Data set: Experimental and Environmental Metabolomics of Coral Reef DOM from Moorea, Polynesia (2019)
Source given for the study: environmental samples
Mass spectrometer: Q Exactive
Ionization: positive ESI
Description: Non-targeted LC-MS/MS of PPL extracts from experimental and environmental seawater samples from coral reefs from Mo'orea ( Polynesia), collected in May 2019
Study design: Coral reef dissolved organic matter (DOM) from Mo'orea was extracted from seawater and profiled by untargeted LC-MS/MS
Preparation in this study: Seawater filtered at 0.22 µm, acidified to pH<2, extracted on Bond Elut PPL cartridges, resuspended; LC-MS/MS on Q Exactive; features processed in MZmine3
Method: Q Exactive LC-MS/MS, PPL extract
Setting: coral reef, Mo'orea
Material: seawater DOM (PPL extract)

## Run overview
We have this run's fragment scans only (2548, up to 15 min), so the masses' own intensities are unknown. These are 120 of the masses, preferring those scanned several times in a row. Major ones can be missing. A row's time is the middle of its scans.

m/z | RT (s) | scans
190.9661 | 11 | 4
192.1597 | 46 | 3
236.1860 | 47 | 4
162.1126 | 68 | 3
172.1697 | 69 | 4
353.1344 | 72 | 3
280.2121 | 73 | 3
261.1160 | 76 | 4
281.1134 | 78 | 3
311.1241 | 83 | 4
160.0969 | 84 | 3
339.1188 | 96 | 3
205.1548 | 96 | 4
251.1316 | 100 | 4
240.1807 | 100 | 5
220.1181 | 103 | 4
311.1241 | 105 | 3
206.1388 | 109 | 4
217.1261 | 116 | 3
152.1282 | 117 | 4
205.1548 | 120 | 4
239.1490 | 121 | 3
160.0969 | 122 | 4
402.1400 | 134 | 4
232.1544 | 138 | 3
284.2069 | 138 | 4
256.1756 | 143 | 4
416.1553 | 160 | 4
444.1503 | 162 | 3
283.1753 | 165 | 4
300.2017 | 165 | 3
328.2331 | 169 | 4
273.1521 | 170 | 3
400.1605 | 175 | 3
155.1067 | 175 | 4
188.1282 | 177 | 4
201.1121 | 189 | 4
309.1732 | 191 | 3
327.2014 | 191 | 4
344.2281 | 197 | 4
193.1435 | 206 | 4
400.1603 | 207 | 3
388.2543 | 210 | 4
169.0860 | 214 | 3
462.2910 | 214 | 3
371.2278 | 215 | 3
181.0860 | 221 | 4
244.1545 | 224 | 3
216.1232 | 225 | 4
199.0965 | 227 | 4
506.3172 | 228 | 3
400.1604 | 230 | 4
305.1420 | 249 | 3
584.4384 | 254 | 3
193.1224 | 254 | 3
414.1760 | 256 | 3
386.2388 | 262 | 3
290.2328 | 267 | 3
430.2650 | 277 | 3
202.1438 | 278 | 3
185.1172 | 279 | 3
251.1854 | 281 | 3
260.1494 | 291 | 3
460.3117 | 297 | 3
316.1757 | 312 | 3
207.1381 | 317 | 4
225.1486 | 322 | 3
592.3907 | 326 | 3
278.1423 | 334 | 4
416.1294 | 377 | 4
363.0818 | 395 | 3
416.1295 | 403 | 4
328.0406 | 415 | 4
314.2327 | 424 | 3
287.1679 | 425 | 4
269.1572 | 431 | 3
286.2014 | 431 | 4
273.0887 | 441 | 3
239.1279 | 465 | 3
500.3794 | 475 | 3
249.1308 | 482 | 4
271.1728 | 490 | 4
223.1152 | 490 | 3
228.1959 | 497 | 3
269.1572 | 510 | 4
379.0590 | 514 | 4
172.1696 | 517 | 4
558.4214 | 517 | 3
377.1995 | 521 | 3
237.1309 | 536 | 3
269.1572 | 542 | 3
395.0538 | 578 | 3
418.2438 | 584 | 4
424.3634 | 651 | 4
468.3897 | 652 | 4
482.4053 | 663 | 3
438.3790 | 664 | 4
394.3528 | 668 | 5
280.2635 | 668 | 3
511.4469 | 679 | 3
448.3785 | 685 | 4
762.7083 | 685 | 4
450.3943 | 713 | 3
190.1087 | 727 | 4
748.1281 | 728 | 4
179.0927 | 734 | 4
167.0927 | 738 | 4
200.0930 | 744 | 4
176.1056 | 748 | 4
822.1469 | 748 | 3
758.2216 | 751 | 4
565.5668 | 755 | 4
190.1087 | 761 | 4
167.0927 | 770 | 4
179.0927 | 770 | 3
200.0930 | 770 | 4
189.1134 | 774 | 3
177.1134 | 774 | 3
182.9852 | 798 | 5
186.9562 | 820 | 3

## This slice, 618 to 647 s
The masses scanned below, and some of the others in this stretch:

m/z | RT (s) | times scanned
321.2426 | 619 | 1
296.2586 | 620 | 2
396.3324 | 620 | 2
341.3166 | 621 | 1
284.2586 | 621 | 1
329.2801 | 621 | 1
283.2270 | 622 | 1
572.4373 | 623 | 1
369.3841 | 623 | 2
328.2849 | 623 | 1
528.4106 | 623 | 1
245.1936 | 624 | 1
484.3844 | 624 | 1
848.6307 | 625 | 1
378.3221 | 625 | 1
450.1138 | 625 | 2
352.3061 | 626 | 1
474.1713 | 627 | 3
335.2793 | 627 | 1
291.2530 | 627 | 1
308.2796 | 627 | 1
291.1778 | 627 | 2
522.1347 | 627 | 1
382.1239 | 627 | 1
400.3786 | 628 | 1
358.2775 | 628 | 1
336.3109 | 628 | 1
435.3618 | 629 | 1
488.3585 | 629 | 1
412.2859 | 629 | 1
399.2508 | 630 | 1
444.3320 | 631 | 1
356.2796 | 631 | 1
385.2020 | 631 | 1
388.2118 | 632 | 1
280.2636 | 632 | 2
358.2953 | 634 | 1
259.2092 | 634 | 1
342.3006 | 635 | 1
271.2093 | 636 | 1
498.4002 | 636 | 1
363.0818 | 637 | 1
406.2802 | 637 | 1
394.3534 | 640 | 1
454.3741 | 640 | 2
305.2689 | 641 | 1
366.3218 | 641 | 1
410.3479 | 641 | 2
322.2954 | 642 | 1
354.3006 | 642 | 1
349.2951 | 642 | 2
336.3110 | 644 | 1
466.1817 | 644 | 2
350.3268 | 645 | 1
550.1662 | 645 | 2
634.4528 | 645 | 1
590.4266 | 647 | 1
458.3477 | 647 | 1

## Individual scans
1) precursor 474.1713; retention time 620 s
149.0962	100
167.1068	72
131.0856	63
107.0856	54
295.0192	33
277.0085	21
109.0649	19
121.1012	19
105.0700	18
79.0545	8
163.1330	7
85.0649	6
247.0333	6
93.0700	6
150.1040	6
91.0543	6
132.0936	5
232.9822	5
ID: Small ions: 167.1068 C10H15O2+, 149.0962 C10H13O+, 131.0856 C10H11+, 109.0649 C7H9O+, 107.0856 C8H11+. No confident formula. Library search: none.

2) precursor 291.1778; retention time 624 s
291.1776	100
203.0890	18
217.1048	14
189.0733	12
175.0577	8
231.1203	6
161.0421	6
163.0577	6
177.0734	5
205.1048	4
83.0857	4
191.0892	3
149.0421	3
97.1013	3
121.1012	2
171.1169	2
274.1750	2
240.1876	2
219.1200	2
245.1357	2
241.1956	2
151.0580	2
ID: Fragment formulas: 231.1203 C15H19S+, 217.1048 C14H17S+, 203.0890 C13H15S+, 189.0733 C12H13S+, 175.0577 C11H11S+, 161.0421 C10H9S+. Ion formula probably C18H27OS+.

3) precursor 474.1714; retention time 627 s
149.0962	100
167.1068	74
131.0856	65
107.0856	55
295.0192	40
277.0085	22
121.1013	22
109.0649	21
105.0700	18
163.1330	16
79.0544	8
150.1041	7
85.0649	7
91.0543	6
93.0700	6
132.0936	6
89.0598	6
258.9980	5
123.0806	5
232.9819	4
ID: Small ions: 167.1068 C10H15O2+, 149.0962 C10H13O+, 131.0856 C10H11+, 109.0649 C7H9O+, 107.0856 C8H11+. No confident formula. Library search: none.

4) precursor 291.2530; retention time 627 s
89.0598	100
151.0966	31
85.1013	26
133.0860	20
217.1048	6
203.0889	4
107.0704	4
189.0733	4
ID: [M+H]+ of C16H34O4; a weak lead is 2-[2-(2-decoxyethoxy)ethoxy]ethanol, CCCCCCCCCCOCCOCCOCCO or something close to it.

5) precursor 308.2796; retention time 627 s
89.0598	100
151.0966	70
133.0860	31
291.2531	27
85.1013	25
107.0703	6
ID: Comes out with scan 4, and together they fit one molecule, C16H34O4, as [M+H]+ there and [M+NH4]+ here. Precursor loses NH3 to 291.2531. [M+NH4]+ of C16H34O4; a weak lead is 2-[2-(2-decoxyethoxy)ethoxy]ethanol, CCCCCCCCCCOCCOCCOCCO or something close to it. Class: Organooxygen compounds.

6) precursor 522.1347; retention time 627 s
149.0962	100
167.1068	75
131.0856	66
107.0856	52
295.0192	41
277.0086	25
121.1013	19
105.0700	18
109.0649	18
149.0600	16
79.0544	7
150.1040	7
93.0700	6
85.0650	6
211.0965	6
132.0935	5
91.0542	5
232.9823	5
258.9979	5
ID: Small ions: 167.1068 C10H15O2+, 149.0962 C10H13O+, 131.0856 C10H11+, 107.0856 C8H11+, 105.0700 C8H9+. Ranked ion formulas (unconfirmed): C18H30NNaO13P+ 0.24. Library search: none.

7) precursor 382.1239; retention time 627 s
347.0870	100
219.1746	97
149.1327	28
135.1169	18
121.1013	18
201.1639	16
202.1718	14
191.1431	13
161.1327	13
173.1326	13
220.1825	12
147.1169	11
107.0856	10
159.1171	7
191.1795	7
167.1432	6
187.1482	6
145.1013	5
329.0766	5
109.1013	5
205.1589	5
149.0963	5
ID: Precursor loses H2O + NH3 to 347.0870. Small ions: 173.1326 C13H17+, 161.1327 C12H17+, 149.1327 C11H17+, 147.1169 C11H15+, 135.1169 C10H15+. Ranked ion formulas (unconfirmed): C19H25ClNO3S+ 0.17. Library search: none.

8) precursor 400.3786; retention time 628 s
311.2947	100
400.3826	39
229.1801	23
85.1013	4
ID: Peaks explained: 311.2947 C20H39O2+, 229.1801 C13H25O3+, 85.1013 C6H13+. Likely formula C24H50NO3 ([M]+, ion C24H50NO3+).
Chance of each structure for C24H50NO3 [M]+: 2-hydroxyethyl-dimethyl-(2-octadecanoyloxyethyl)azanium, CCCCCCCCCCCCCCCCCC(=O)OCC[N+](C)(C)CCO 0.49 | something else 0.51

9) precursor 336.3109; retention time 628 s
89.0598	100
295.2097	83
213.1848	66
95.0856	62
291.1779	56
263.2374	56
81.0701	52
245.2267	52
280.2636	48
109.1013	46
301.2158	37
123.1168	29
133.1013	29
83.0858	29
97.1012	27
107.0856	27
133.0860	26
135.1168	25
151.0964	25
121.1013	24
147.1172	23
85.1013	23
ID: Likely formula C18H38O4 ([M+NH4]+, ion C18H42NO4+).

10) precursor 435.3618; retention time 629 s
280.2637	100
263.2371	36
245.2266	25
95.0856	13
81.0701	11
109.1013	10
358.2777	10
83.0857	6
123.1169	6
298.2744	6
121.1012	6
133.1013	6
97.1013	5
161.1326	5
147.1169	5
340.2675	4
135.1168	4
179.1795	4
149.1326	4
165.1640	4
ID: Small ions: 123.1169 C9H15+, 109.1013 C8H13+, 95.0856 C7H11+, 83.0857 C6H11+, 81.0701 C6H9+. No confident formula. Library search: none.

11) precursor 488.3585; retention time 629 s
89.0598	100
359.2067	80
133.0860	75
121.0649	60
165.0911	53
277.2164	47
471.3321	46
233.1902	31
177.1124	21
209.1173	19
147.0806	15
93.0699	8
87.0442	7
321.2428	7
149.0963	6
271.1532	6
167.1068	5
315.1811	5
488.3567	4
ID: Precursor loses NH3 to 471.3321. [M+NH4]+ of C26H46O7, probably CC(C)(C)CC(C)(C)c1ccc(OCCOCCOCCOCCOCCOCCO)cc1.
Chance of each structure for C26H46O7 [M+NH4]+: CC(C)(C)CC(C)(C)c1ccc(OCCOCCOCCOCCOCCOCCO)cc1 0.78 | something else 0.22

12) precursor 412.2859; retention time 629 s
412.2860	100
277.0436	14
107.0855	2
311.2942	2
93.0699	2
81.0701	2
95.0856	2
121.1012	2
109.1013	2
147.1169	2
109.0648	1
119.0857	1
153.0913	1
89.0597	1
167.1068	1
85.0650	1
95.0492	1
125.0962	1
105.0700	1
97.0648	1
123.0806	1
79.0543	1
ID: Small ions: 109.1013 C8H13+, 107.0855 C8H11+, 95.0856 C7H11+, 93.0699 C7H9+, 81.0701 C6H9+. No confident formula. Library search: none.

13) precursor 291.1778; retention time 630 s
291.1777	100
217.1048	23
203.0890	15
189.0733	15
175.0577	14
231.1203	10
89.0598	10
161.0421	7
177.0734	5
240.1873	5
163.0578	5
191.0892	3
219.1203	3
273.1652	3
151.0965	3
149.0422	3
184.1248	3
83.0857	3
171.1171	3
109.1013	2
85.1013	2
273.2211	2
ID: Fragment formulas: 217.1048 C14H17S+, 203.0890 C13H15S+, 189.0733 C12H13S+, 175.0577 C11H11S+. Ion formula probably C18H27OS+.

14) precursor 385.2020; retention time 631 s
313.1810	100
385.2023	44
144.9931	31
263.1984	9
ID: Ion formula probably C18H34NaO5S+.
Chance of each structure for C18H34O5S [M+Na]+: CCCCCCCCCCCCOC(=O)CCS(=O)CCC(=O)O (in silico) 0.13 | something else 0.87

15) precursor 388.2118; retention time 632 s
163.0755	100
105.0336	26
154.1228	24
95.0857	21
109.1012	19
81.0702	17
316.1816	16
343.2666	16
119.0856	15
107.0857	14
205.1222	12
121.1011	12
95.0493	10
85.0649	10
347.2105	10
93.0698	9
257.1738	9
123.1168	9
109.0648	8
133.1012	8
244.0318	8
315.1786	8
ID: Ion formula probably C22H30NO5+.
Chance of each structure for C22H29NO5 [M+H]+: tirandamycin C, CC(C=CC(O)=C1C(=O)CNC1=O)=CC(C)C1OC2(C)OC(CC=C2C)C1C 0.15 | CC12CCC3(O)C(CCC4=CC(=O)CCC43C)C1CCC2=C(NC=O)C(=O)O 0.04 | something else 0.81

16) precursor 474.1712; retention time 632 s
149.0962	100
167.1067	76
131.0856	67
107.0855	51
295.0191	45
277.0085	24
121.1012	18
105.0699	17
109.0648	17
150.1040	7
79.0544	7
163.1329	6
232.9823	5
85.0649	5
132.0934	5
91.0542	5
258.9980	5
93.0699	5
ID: Small ions: 167.1067 C10H15O2+, 149.0962 C10H13O+, 131.0856 C10H11+, 107.0855 C8H11+, 105.0699 C8H9+. No confident formula. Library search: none.

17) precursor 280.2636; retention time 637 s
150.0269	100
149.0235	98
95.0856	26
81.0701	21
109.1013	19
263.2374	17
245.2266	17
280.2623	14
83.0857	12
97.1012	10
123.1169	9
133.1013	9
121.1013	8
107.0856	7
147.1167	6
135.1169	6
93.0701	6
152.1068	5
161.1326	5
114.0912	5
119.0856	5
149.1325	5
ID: Precursor loses NH3 to 263.2374, H2O + NH3 to 245.2266. Ion formula probably C18H34NO+. Some main peaks are unassigned, so the spectrum may be mixed.

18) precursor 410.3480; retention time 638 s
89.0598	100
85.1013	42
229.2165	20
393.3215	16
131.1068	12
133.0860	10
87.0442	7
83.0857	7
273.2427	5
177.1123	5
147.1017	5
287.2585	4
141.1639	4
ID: Precursor loses NH3 to 393.3215. [M+NH4]+ of C21H44O6; a weak lead is 2-[2-[2-[2-(2-undecoxyethoxy)ethoxy]ethoxy]ethoxy]ethanol, CCCCCCCCCCCOCCOCCOCCOCCOCCO or something close to it.

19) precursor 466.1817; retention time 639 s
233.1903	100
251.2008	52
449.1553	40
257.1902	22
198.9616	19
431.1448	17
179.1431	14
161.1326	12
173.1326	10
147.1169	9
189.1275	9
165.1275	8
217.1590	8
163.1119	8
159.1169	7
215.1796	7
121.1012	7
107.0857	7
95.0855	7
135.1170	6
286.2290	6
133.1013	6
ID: Precursor loses NH3 to 449.1553, H2O + NH3 to 431.1448. Small ions: 173.1326 C13H17+, 165.1275 C11H17O+, 163.1119 C11H15O+, 161.1326 C12H17+, 147.1169 C11H15+. Ranked ion formulas (unconfirmed): C21H28N3O9+ 0.90. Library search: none.

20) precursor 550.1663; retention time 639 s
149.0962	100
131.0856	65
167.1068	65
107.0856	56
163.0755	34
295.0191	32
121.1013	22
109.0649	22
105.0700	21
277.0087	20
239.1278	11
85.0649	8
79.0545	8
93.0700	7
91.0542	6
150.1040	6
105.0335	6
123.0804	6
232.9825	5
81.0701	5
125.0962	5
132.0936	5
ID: Small ions: 167.1068 C10H15O2+, 149.0962 C10H13O+, 131.0856 C10H11+, 109.0649 C7H9O+, 107.0856 C8H11+. No confident formula. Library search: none.

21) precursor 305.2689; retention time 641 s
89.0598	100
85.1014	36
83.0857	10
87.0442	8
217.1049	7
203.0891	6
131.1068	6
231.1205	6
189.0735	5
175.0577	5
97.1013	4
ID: Peaks explained: 85.1014 C6H13+, 83.0857 C6H11+. Likely formula C17H36O4 ([M+H]+, ion C17H37O4+).
Chance of each structure for C17H36O4 [M+H]+: CCCCCCCCCCOCCOCCOCC(C)O (in silico) 0.17 | CCCCCCCCCCOCCOCCOCCCO (in silico) 0.03 | something else 0.80

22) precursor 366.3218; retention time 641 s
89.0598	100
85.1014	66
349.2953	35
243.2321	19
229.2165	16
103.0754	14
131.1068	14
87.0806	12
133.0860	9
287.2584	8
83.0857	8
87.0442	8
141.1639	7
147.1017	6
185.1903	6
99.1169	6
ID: Assigned ions: 349.2953 C19H41O5+, 131.1068 C7H15O2+, 103.0754 C5H11O2+, 85.1014 C6H13+. Likely formula C19H40O5 ([M+NH4]+, ion C19H44NO5+).

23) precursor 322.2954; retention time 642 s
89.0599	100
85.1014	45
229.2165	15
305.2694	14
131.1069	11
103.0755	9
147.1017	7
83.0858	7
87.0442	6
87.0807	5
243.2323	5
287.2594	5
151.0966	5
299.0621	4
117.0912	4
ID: Appears at about the same time as scan 21, and the two masses fit one molecule, C17H36O4, as [M+H]+ there and [M+NH4]+ here. So this ion is probably C17H40NO4+.
Chance of each structure for C17H36O4 [M+NH4]+: CCCCCCCCCCOCCOCCOCC(C)O (in silico) 0.16 | something else 0.84

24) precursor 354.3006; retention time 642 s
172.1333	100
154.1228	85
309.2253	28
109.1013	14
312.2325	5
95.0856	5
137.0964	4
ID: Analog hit: GABA-C12:0 | CCCCCCCCCCCC(=O)NCCCC(=O)O | [M+H]+ | delta +68.0626 | +C5H8. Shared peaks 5, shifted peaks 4. That gives C21H39NO3 ([M+H]+). The scaffold is a hypothesis.

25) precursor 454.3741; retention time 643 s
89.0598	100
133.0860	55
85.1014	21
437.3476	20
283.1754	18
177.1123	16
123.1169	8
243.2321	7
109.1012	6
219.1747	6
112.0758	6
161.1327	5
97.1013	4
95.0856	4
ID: Precursor loses NH3 to 437.3476. Fragment formulas: 133.0860 C6H13O3+, 89.0598 C4H9O2+. [M+NH4]+ of C23H48O7; a weak lead is CCCCCCCCCCCOCCOCCOCCOCCOCCOCCO or something close to it.

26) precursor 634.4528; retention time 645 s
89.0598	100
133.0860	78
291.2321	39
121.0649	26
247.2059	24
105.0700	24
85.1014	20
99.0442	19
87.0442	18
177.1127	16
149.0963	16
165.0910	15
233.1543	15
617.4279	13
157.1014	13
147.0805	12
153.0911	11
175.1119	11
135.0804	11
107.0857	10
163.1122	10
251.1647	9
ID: Tentative: Nonoxynol-9 (C33H60O10, [M+NH4]+), CCCCCCCCCc1ccc(OCCOCCOCCOCCOCCOCCOCCOCCOCCO)cc1, or a close isomer.

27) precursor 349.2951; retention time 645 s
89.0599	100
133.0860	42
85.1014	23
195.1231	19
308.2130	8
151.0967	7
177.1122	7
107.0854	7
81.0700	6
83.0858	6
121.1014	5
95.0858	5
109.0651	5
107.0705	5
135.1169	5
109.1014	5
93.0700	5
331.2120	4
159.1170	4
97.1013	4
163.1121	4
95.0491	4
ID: Elutes with scan 22, and together they fit one molecule, C19H40O5, as [M+NH4]+ there and [M+H]+ here. Peaks explained: 195.1231 C8H19O5+, 151.0967 C6H15O4+, 107.0854 C8H11+, 85.1014 C6H13+, 83.0858 C6H11+, 81.0700 C6H9+. [M+H]+ of C19H40O5; a weak lead is 2-[2-[2-(2-undecoxyethoxy)ethoxy]ethoxy]ethanol, CCCCCCCCCCCOCCOCCOCCOCCO or something close to it. Class: Organooxygen compounds.

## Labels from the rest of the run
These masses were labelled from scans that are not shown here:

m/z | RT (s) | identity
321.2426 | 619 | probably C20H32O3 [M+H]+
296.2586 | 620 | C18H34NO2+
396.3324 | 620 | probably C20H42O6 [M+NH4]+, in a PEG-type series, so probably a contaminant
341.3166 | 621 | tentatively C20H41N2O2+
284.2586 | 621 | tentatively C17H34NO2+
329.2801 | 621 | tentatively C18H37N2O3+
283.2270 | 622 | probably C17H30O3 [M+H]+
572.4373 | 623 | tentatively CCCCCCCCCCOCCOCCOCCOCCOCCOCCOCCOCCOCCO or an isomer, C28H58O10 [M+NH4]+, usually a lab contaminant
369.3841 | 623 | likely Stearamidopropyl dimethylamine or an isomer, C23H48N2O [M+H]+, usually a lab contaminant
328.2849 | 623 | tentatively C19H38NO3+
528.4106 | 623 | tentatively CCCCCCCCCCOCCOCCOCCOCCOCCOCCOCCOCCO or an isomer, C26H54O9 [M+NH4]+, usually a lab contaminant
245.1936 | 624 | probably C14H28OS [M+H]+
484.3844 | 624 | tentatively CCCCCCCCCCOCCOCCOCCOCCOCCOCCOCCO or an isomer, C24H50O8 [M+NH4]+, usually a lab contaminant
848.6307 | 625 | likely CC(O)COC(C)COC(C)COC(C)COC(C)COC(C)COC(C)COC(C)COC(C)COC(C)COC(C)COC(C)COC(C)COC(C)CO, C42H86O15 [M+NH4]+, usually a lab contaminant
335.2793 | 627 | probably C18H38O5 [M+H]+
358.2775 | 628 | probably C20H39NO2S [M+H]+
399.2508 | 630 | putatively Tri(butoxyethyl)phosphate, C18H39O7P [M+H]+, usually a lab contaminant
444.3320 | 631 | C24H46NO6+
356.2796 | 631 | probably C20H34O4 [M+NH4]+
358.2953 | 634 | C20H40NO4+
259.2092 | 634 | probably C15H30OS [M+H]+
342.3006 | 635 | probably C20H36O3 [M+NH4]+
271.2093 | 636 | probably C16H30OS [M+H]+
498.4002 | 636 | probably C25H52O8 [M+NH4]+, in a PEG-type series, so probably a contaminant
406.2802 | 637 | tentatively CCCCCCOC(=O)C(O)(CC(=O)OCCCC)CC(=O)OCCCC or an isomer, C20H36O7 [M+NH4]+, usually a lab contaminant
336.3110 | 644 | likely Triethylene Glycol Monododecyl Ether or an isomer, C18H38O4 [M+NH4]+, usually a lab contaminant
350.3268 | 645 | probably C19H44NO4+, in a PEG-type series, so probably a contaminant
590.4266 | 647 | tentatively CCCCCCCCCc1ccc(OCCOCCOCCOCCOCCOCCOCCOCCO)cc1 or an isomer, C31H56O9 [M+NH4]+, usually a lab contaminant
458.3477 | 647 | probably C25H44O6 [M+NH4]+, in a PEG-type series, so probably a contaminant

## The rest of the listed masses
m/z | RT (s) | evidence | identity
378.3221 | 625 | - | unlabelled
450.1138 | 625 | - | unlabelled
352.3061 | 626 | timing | probably [M+NH4]+ of the molecule that gives 335.2793 (C18H38O5)
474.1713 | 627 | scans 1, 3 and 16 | unlabelled
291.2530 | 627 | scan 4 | tentatively 2-[2-(2-decoxyethoxy)ethoxy]ethanol or an isomer, C16H34O4 [M+H]+, usually a lab contaminant
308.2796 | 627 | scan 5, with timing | probably [M+NH4]+ of the molecule that gives 291.2530 (tentatively 2-[2-(2-decoxyethoxy)ethoxy]ethanol or an isomer), usually a lab contaminant
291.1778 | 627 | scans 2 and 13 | tentatively C18H27OS+
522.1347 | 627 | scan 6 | unlabelled
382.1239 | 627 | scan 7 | unlabelled
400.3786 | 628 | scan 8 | probably C24H50NO3 [M]+
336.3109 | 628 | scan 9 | probably C18H38O4 [M+NH4]+, in a PEG-type series, so probably a contaminant
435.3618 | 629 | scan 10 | unlabelled
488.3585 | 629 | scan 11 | likely CC(C)(C)CC(C)(C)c1ccc(OCCOCCOCCOCCOCCOCCO)cc1, C26H46O7 [M+NH4]+, usually a lab contaminant
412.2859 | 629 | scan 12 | unlabelled
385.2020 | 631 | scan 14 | tentatively C18H34NaO5S+
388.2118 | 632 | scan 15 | tentatively C22H30NO5+
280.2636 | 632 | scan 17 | tentatively C18H34NO+ (the spectrum may be mixed)
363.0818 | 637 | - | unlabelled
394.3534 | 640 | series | likely a PEG-type polymer or detergent, in a series with steps of C2H4O
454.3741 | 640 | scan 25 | tentatively CCCCCCCCCCCOCCOCCOCCOCCOCCOCCO or an isomer, C23H48O7 [M+NH4]+, usually a lab contaminant
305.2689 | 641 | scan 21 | probably C17H36O4 [M+H]+
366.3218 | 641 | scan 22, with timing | probably [M+NH4]+ of the molecule that gives 349.2951 (C19H40O5), usually a lab contaminant
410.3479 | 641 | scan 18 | tentatively 2-[2-[2-[2-(2-undecoxyethoxy)ethoxy]ethoxy]ethoxy]ethanol or an isomer, C21H44O6 [M+NH4]+, usually a lab contaminant
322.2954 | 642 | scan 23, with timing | probably [M+NH4]+ of the molecule that gives 305.2689 (C17H36O4)
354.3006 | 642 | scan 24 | probably C21H39NO3 [M+H]+
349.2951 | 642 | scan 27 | tentatively 2-[2-[2-(2-undecoxyethoxy)ethoxy]ethoxy]ethanol or an isomer, C19H40O5 [M+H]+, usually a lab contaminant
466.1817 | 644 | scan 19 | unlabelled
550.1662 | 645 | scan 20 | unlabelled
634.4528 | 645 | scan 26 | tentatively Nonoxynol-9 or an isomer, C33H60O10 [M+NH4]+, usually a lab contaminant

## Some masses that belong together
- At 627 s, 2 masses probably come from one molecule, C18H38O5: 335.2793 [M+H]+ and 352.3061 [M+NH4]+.
- At 627 s, 2 masses probably come from one molecule, tentatively 2-[2-(2-decoxyethoxy)ethoxy]ethanol or an isomer (C16H34O4), usually a lab contaminant: 291.2530 [M+H]+ and 308.2796 [M+NH4]+.
- At 641 s, 2 masses probably come from one molecule, C17H36O4: 305.2689 [M+H]+ and 322.2954 [M+NH4]+.
- At 642 s, 2 masses probably come from one molecule, tentatively 2-[2-[2-(2-undecoxyethoxy)ethoxy]ethoxy]ethanol or an isomer (C19H40O5), usually a lab contaminant: 349.2951 [M+H]+ and 366.3218 [M+NH4]+.